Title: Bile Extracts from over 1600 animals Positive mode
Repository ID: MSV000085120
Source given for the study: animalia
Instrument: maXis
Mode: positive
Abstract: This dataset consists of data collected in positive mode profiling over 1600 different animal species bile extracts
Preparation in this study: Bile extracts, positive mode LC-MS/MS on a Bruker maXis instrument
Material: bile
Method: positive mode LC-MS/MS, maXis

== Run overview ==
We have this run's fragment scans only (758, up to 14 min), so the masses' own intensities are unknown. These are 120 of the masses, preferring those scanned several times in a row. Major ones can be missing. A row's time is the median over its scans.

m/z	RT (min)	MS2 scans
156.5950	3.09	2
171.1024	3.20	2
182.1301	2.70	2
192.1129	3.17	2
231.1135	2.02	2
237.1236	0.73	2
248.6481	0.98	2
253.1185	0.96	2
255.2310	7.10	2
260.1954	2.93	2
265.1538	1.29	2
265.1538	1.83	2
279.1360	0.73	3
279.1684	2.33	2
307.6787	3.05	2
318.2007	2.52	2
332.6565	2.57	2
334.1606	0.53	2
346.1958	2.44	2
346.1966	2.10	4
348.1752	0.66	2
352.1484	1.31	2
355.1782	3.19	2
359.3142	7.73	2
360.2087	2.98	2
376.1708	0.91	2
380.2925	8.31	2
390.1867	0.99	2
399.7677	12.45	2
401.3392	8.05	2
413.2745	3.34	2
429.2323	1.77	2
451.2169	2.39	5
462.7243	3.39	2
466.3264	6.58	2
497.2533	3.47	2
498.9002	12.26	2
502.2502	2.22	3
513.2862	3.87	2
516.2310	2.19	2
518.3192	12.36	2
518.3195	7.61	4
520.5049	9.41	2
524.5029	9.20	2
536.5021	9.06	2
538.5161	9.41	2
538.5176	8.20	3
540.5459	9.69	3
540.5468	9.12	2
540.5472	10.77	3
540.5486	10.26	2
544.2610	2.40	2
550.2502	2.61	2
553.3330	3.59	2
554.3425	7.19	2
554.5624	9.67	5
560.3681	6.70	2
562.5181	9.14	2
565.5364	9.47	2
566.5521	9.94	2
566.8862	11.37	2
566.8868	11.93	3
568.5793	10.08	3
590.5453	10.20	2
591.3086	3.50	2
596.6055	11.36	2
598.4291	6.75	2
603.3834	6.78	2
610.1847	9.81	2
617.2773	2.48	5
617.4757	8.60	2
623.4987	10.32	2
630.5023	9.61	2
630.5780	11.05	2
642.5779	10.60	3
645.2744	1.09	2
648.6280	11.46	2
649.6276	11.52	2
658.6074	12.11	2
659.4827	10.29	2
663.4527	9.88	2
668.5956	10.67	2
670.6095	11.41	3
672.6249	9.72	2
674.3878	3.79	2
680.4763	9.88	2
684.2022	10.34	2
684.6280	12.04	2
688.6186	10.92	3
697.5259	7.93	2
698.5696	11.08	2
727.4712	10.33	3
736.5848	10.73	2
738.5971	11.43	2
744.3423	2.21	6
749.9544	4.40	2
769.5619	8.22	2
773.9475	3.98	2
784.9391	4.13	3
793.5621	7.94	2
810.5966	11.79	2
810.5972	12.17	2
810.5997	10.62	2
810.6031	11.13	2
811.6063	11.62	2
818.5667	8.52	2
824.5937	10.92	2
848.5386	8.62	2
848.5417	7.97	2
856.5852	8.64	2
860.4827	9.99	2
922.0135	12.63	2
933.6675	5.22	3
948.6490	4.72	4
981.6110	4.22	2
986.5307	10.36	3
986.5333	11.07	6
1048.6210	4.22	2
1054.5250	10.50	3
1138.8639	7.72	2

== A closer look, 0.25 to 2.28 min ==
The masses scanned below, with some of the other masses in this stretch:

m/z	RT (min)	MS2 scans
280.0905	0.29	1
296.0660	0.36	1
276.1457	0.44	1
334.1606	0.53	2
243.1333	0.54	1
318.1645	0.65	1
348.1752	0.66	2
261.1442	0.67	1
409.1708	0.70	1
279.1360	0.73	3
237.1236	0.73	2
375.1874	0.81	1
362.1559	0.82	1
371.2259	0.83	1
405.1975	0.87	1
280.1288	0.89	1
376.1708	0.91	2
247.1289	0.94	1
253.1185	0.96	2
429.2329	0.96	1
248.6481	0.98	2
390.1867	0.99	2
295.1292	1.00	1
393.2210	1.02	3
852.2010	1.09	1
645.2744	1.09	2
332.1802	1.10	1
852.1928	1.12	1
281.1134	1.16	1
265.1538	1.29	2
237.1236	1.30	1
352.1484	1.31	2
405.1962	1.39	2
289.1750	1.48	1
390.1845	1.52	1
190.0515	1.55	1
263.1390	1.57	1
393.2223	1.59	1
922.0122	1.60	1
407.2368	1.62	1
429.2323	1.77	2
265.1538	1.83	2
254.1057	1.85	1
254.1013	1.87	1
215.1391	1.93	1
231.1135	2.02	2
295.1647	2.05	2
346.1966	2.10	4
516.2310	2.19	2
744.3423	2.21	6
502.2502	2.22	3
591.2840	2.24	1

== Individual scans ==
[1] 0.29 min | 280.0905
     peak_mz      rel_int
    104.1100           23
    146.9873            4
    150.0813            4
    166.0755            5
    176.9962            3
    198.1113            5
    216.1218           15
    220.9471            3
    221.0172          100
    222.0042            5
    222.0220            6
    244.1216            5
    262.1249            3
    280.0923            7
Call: Likely Glycero-3-phosphocholine, C[N+](C)(C)CCOP(=O)([O-])OCC(O)CO (C8H20NO6P, [M+Na]+). (p = 0.90). Likely class: Glycerophospholipids.
Annotated peaks:
- 280.0923: precursor
- 221.0172: C5H11NaO6P+
- 198.1113: C8H17NNaO3+
Possible structures for C8H20NO6P [M+Na]+ (probability):
- 0.90 Glycero-3-phosphocholine, C[N+](C)(C)CCOP(=O)([O-])OCC(O)CO
- 0.10 other

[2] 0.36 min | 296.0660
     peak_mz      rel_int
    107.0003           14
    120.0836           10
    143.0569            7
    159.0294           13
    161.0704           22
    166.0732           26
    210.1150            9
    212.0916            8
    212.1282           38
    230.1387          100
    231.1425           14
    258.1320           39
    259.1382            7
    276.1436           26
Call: Appears at about the same time as scan 1, and together they fit one molecule, C8H20NO6P, as [M+Na]+ there and [M+K]+ here. The ion is then C8H20KNO6P+.

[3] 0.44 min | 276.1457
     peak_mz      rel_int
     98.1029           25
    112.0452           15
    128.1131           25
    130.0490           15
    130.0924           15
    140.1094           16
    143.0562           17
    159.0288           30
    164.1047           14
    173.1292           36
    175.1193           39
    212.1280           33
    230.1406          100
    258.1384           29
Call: Composition C12H22NO6+; not identified further. This scan alone may not settle the call. (p = 0.90).
Annotated peaks:
- 230.1406: C11H20NO4+
- 212.1280: C11H18NO3+
- 159.0288: C6H7O5+
- 130.0490: C5H8NO3+

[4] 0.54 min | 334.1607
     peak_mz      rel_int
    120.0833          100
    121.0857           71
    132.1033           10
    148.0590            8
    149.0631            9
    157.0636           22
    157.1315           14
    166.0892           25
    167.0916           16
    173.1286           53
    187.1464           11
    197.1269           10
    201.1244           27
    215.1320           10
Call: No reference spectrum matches. Formula: undetermined. Fragments with one fitting formula: 121.0857 C5H13O3+.

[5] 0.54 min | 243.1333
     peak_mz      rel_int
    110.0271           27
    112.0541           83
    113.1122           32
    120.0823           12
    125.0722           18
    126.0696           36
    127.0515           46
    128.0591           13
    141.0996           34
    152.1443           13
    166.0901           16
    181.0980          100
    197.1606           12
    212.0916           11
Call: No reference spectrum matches. Formula: undetermined. Neutral losses: CH5N to 212.0916.

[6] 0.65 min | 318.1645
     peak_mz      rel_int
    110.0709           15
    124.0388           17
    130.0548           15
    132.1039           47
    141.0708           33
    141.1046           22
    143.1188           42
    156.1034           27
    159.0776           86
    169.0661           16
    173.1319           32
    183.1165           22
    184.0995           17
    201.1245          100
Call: C13H24N3O6+; most likely C13H23N3O6 as [M+H]+. No structure assigned. This scan alone may not settle the call. (p = 0.82).
Annotated peaks:
- 201.1245: C9H17N2O3+
- 169.0661: C12H9O+
- 159.0776: C6H11N2O3+
- 156.1034: C8H14NO2+
- 143.1188: C7H15N2O+
- 141.0708: C11H9+
- 132.1039: C6H14NO2+
- 124.0388: C6H6NO2+
- 110.0709: C5H8N3+

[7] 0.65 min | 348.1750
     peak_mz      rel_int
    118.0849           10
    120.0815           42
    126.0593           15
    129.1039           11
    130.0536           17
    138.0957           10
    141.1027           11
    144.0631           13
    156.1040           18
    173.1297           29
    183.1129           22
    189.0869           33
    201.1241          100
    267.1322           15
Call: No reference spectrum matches. Formula: undetermined. Fragments with one fitting formula: 156.1040 C8H14NO2+, 118.0849 C5H12NO2+.

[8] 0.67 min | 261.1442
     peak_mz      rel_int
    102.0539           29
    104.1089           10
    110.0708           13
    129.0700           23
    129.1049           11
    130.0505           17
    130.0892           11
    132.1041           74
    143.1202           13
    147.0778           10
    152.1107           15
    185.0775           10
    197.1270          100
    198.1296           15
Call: Best ion formula, uncertain: C11H21N2O5+. (p = 0.54). Likely class: Carboxylic acids and derivatives.
Annotated peaks:
- 197.1270: C10H17N2O2+
- 147.0778: C5H11N2O3+
- 130.0505: C5H8NO3+
- 129.0700: C10H9+
- 104.1089: C5H14NO+
- 102.0539: C4H8NO2+

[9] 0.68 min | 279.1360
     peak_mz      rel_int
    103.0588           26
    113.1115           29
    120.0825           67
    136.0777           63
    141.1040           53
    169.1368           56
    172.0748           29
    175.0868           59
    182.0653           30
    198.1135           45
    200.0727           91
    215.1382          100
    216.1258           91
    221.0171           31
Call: Best ion formula, uncertain: C14H19N2O4+. This scan alone may not settle the call. (p = 0.72).
Annotated peaks:
- 200.0727: C12H10NO2+
- 198.1135: C10H16NO3+
- 175.0868: C10H11N2O+
- 172.0748: C11H10NO+
- 141.1040: C7H13N2O+
- 136.0777: C8H10NO+
- 120.0825: C8H10N+
Possible structures for C14H18N2O4 [M+H]+ (probability):
- 0.33 tyrosyl-proline, NC(Cc1ccc(O)cc1)C(=O)N1CCCC1C(=O)O
- 0.67 other

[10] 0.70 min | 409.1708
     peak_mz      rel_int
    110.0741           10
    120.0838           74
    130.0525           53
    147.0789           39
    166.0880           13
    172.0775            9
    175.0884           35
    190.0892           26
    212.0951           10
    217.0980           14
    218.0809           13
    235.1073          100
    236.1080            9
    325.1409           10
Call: Best ion formula, uncertain: C18H25N4O7+. (p = 0.59).
Annotated peaks:
- 325.1409: C15H21N2O6+
- 235.1073: C12H15N2O3+
- 218.0809: C12H12NO3+
- 217.0980: C12H13N2O2+
- 175.0884: C10H11N2O+
- 172.0775: C11H10NO+
- 166.0880: C9H12NO2+
Possible structures for C18H24N4O7 [M+H]+ (probability):
- 0.09 Phe-Asp-Gln, NC(=O)CCC(NC(=O)C(CC(=O)O)NC(=O)C(N)Cc1ccccc1)C(=O)O
- 0.08 Asp-Phe-Gln, NC(=O)CCC(NC(=O)C(Cc1ccccc1)NC(=O)C(N)CC(=O)O)C(=O)O
- 0.05 COC(=O)C(CC(N)=O)NC(=O)C(Cc1ccccc1)NC(=O)C(N)CC(=O)O (in silico)
- 0.78 other

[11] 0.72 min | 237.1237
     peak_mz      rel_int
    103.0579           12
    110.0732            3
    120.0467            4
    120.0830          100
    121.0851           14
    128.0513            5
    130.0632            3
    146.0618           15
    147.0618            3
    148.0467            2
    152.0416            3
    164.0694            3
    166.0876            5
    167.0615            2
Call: Best ion formula, uncertain: C12H17N2O3+. This scan alone may not settle the call. Some main peaks are unassigned, so the spectrum may be mixed.

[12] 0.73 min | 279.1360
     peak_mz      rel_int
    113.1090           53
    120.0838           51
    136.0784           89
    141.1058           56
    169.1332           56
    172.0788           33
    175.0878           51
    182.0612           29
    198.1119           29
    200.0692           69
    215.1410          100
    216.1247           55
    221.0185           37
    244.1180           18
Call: Best ion formula, uncertain: C14H19N2O4+. This scan alone may not settle the call.

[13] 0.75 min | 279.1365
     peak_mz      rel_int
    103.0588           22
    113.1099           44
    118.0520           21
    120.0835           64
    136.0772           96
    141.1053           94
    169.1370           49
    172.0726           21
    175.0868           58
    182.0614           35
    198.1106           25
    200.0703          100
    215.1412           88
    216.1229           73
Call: Best ion formula, uncertain: C14H19N2O4+. This scan alone may not settle the call.

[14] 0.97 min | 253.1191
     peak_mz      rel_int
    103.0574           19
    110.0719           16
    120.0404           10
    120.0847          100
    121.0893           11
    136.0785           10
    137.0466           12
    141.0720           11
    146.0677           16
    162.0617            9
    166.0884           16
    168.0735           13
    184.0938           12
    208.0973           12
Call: Best ion formula, uncertain: C12H17N2O4+. This scan alone may not settle the call. Some main peaks are unassigned, so the spectrum may be mixed.

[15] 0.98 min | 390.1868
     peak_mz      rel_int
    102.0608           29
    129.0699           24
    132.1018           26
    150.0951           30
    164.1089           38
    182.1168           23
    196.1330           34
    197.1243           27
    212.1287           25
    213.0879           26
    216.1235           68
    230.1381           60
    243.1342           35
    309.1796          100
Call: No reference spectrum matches. Formula: undetermined.

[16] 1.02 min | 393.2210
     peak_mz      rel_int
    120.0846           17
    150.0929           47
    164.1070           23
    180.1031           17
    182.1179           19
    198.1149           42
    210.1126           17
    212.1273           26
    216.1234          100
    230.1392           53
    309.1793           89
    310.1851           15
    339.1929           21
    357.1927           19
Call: C17H33N2O8+; most likely C17H32N2O8 as [M+H]+. No structure assigned. (p = 0.93). Likely class: Carboxylic acids and derivatives.
Annotated peaks:
- 339.1929: C17H27N2O5+
- 309.1793: C16H25N2O4+
- 230.1392: C11H20NO4+
- 216.1234: C10H18NO4+
- 212.1273: C11H18NO3+
- 210.1126: C11H16NO3+
- 182.1179: C10H16NO2+
- 180.1031: C10H14NO2+
- 164.1070: C10H14NO+
- 150.0929: C9H12NO+

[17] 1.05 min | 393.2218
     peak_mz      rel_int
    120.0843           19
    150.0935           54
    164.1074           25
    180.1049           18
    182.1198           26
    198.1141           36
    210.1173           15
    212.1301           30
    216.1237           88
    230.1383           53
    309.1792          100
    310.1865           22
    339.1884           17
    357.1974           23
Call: C17H33N2O8+; most likely C17H32N2O8 as [M+H]+. No structure assigned. (p = 0.95). Likely class: Carboxylic acids and derivatives.
Annotated peaks:
- 310.1865: C13H28NO7+
- 309.1792: C16H25N2O4+
- 230.1383: C11H20NO4+
- 216.1237: C10H18NO4+
- 212.1301: C11H18NO3+
- 198.1141: C10H16NO3+
- 182.1198: C10H16NO2+
- 164.1074: C10H14NO+

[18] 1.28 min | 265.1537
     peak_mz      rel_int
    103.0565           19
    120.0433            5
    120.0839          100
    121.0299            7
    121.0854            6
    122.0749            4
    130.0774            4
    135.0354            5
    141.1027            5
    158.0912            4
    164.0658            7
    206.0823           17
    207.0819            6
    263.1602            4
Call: Composition C14H21N2O3+; not identified further. Some main peaks are unassigned, so the spectrum may be mixed.

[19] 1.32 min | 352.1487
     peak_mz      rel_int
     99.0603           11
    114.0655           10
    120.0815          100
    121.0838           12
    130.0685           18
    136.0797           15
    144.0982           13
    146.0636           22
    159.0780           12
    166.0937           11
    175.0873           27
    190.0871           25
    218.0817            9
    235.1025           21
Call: C16H22N3O6+; most likely C16H21N3O6 as [M+H]+. No structure assigned. (p = 0.76).
Annotated peaks:
- 218.0817: C12H12NO3+
- 190.0871: C11H12NO2+
- 175.0873: C10H11N2O+
- 159.0780: C6H11N2O3+
- 120.0815: C8H10N+
- 114.0655: C4H8N3O+
Possible structures for C16H21N3O6 [M+H]+ (probability):
- 0.20 Asp-Phe-Ala, CC(NC(=O)C(Cc1ccccc1)NC(=O)C(N)CC(=O)O)C(=O)O
- 0.11 Phe-Asp-Ala, CC(NC(=O)C(CC(=O)O)NC(=O)C(N)Cc1ccccc1)C(=O)O
- 0.10 Asp-Ala-Phe, CC(NC(=O)C(N)CC(=O)O)C(=O)NC(Cc1ccccc1)C(=O)O
- 0.05 Ala-Asp-Phe, CC(N)C(=O)NC(CC(=O)O)C(=O)NC(Cc1ccccc1)C(=O)O
- 0.54 other

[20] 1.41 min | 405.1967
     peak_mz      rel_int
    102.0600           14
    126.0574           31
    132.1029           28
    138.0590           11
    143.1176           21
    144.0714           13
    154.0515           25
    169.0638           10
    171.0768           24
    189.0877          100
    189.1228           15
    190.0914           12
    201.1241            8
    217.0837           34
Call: C16H29N4O8+; most likely C16H28N4O8 as [M+H]+. No structure assigned. (p = 0.92).
Annotated peaks:
- 201.1241: C9H17N2O3+
- 189.1228: C8H17N2O3+
- 189.0877: C7H13N2O4+
- 171.0768: C7H11N2O3+
- 154.0515: C7H8NO3+
- 143.1176: C7H15N2O+
- 132.1029: C6H14NO2+
Possible structures for C16H28N4O8 [M+H]+ (probability):
- 0.07 CC(C)CC(NC(=O)CNC(=O)C(CCC(=O)O)NC(=O)C(N)CO)C(=O)O (in silico)
- 0.03 CCC(C)C(NC(=O)CNC(=O)C(CCC(=O)O)NC(=O)C(N)CO)C(=O)O (in silico)
- 0.90 other

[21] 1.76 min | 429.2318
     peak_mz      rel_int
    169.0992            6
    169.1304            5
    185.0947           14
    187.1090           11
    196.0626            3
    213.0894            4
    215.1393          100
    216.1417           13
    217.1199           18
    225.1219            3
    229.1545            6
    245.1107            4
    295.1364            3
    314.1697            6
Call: C19H33N4O7+; most likely C19H32N4O7 as [M+H]+. No structure assigned. (p = 0.95).
Annotated peaks:
- 314.1697: C14H24N3O5+
- 229.1545: C11H21N2O3+
- 217.1199: C9H17N2O4+
- 215.1393: C10H19N2O3+
- 187.1090: C8H15N2O3+
- 169.0992: C8H13N2O2+
Possible structures for C19H32N4O7 [M+H]+ (probability):
- 0.16 CC(C)C(N)C(=O)NC(CC(=O)O)C(=O)N1CCCC1C(=O)NC(C(=O)O)C(C)C (in silico)
- 0.84 other

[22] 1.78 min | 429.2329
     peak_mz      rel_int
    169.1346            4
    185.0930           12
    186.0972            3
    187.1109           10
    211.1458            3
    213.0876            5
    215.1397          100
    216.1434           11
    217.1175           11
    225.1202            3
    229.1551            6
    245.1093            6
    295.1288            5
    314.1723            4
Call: C19H33N4O7+; most likely C19H32N4O7 as [M+H]+. No structure assigned. (p = 0.96). Likely class: Polypeptides.
Annotated peaks:
- 314.1723: C14H24N3O5+
- 245.1093: C5H17N4O7+
- 229.1551: C11H21N2O3+
- 217.1175: C9H17N2O4+
- 215.1397: C10H19N2O3+
- 213.0876: C9H13N2O4+
- 187.1109: C13H15O+
- 185.0930: C8H13N2O3+
- 169.1346: C9H17N2O+
Possible structures for C19H32N4O7 [M+H]+ (probability):
- 0.16 CC(C)C(N)C(=O)NC(CC(=O)O)C(=O)N1CCCC1C(=O)NC(C(=O)O)C(C)C (in silico)
- 0.84 other

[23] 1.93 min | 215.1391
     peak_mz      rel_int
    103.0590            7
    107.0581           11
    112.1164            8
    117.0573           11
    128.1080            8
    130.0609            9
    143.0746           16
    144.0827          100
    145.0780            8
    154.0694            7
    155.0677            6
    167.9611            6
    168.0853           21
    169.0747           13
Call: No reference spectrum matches. Ranked ion formulas (unconfirmed): C10H19N2O3+ 0.23.

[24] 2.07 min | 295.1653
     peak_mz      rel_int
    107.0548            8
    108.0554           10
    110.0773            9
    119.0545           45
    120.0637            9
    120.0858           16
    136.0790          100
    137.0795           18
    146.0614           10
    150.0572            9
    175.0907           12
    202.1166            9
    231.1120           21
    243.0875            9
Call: Composition C15H23N2O4+; not identified further. Some main peaks are unassigned, so the spectrum may be mixed.

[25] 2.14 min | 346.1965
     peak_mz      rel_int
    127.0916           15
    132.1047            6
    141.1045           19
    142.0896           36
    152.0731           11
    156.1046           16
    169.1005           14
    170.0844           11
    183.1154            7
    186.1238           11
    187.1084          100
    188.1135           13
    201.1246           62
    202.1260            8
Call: C15H28N3O6+; most likely C15H27N3O6 as [M+H]+. No structure assigned. (p = 0.95).
Annotated peaks:
- 201.1246: C9H17N2O3+
- 187.1084: C8H15N2O3+
- 186.1238: C8H16N3O2+
- 183.1154: C14H15+
- 169.1005: C13H13+

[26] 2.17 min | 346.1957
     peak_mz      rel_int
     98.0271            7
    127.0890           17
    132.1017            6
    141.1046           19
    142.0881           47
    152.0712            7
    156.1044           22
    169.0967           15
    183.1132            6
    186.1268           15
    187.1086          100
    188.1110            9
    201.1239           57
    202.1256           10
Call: C15H28N3O6+; most likely C15H27N3O6 as [M+H]+. No structure assigned. (p = 0.97).
Annotated peaks:
- 201.1239: C9H17N2O3+
- 187.1086: C8H15N2O3+
- 186.1268: C13H16N+
- 183.1132: C9H15N2O2+
- 169.0967: C8H13N2O2+
- 152.0712: C8H10NO2+
- 142.0881: C7H12NO2+
- 132.1017: C6H14NO2+

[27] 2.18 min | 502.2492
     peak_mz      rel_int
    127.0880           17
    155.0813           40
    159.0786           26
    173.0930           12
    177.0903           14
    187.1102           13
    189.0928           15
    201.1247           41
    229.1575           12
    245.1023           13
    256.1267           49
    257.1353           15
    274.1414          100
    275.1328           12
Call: Best ion formula, uncertain: C21H36N5O9+. (p = 0.57).
Annotated peaks:
- 201.1247: C9H17N2O3+
- 189.0928: C12H13O2+
- 177.0903: C11H13O2+
- 173.0930: C7H13N2O3+
- 155.0813: C7H11N2O2+
- 127.0880: C6H11N2O+
Possible structures for C21H35N5O9 [M+H]+ (probability):
- 0.12 CC(C)CC(NC(=O)C(N)CC(=O)O)C(=O)N1CCCC1C(=O)NCC(=O)NC(C(=O)O)C(C)O (in silico)
- 0.88 other

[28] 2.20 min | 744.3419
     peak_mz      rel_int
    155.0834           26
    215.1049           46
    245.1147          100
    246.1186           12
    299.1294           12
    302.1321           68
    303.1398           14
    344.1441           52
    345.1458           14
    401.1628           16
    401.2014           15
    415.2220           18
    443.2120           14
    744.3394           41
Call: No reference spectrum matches. Formula: undetermined.

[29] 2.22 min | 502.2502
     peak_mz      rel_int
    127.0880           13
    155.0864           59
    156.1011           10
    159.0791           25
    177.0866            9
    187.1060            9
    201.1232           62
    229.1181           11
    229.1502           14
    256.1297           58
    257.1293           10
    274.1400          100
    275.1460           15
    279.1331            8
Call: C21H36N5O9+; most likely C21H35N5O9 as [M+H]+. No structure assigned. (p = 0.95). Likely class: Polypeptides.
Annotated peaks:
- 274.1400: C11H20N3O5+
- 257.1293: C15H17N2O2+
- 256.1297: C11H18N3O4+
- 229.1181: C10H17N2O4+
- 201.1232: C9H17N2O3+
- 177.0866: C6H13N2O4+
- 156.1011: C8H14NO2+
- 155.0864: C12H11+
- 127.0880: C6H11N2O+
Possible structures for C21H35N5O9 [M+H]+ (probability):
- 0.07 CC(C)CC(NC(=O)C(N)CC(=O)O)C(=O)N1CCCC1C(=O)NCC(=O)NC(C(=O)O)C(C)O (in silico)
- 0.04 CCC(C)C(NC(=O)C(N)CC(=O)O)C(=O)N1CCCC1C(=O)NCC(=O)NC(C(=O)O)C(C)O (in silico)
- 0.89 other

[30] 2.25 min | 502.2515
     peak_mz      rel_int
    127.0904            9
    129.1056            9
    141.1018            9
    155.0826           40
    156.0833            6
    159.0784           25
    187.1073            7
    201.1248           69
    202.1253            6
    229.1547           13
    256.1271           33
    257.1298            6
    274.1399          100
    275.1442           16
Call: C21H36N5O9+; most likely C21H35N5O9 as [M+H]+. No structure assigned. (p = 0.95). Likely class: Polypeptides.
Annotated peaks:
- 274.1399: C11H20N3O5+
- 229.1547: C11H21N2O3+
- 201.1248: C9H17N2O3+
- 187.1073: C8H15N2O3+
- 159.0784: C6H11N2O3+
- 155.0826: C7H11N2O2+
- 141.1018: C7H13N2O+
Possible structures for C21H35N5O9 [M+H]+ (probability):
- 0.07 CC(C)CC(NC(=O)C(N)CC(=O)O)C(=O)N1CCCC1C(=O)NCC(=O)NC(C(=O)O)C(C)O (in silico)
- 0.04 CCC(C)C(NC(=O)C(N)CC(=O)O)C(=O)N1CCCC1C(=O)NCC(=O)NC(C(=O)O)C(C)O (in silico)
- 0.89 other

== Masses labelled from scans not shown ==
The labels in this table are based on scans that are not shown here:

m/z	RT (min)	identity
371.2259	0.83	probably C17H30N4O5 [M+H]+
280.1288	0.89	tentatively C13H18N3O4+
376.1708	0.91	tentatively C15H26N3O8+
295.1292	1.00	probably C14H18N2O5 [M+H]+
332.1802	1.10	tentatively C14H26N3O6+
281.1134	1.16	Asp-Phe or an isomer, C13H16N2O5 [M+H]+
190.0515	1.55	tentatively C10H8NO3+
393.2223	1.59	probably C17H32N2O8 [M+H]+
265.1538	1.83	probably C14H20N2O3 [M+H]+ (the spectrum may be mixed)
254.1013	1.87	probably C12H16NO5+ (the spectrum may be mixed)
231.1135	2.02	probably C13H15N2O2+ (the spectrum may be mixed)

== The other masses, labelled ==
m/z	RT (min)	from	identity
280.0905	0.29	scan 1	likely Glycero-3-phosphocholine, C8H20NO6P [M+Na]+
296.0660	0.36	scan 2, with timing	probably [M+K]+ of the molecule that gives 280.0905 (likely Glycero-3-phosphocholine)
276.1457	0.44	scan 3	probably C12H22NO6+
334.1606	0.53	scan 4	unknown
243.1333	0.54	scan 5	unknown
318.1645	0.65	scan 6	probably C13H23N3O6 [M+H]+
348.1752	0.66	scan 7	unknown
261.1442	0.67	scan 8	tentatively C11H21N2O5+
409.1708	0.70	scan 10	tentatively C18H25N4O7+
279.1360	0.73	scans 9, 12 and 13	tentatively C14H19N2O4+
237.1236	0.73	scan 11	tentatively C12H17N2O3+ (the spectrum may be mixed)
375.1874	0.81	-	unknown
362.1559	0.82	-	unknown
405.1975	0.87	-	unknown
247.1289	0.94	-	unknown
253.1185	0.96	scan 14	tentatively C12H17N2O4+ (the spectrum may be mixed)
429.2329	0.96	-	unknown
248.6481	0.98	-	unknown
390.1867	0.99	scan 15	unknown
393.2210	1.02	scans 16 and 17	probably C17H32N2O8 [M+H]+
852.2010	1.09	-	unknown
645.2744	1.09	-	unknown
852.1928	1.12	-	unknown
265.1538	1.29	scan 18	probably C14H21N2O3+ (the spectrum may be mixed)
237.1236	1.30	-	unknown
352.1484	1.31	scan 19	probably C16H21N3O6 [M+H]+
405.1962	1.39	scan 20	probably C16H28N4O8 [M+H]+
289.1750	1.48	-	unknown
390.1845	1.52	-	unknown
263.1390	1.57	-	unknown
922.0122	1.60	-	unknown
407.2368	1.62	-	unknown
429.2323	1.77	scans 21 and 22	probably C19H32N4O7 [M+H]+
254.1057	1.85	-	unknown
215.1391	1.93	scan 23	unknown
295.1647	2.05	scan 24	probably C15H23N2O4+ (the spectrum may be mixed)
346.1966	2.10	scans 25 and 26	probably C15H27N3O6 [M+H]+
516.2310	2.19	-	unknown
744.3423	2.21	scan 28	unknown
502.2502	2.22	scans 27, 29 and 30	probably C21H35N5O9 [M+H]+
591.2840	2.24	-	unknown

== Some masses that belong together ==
- At 0.29 min, 2 masses probably come from one molecule, likely Glycero-3-phosphocholine (C8H20NO6P): 280.0905 [M+Na]+ and 296.0660 [M+K]+.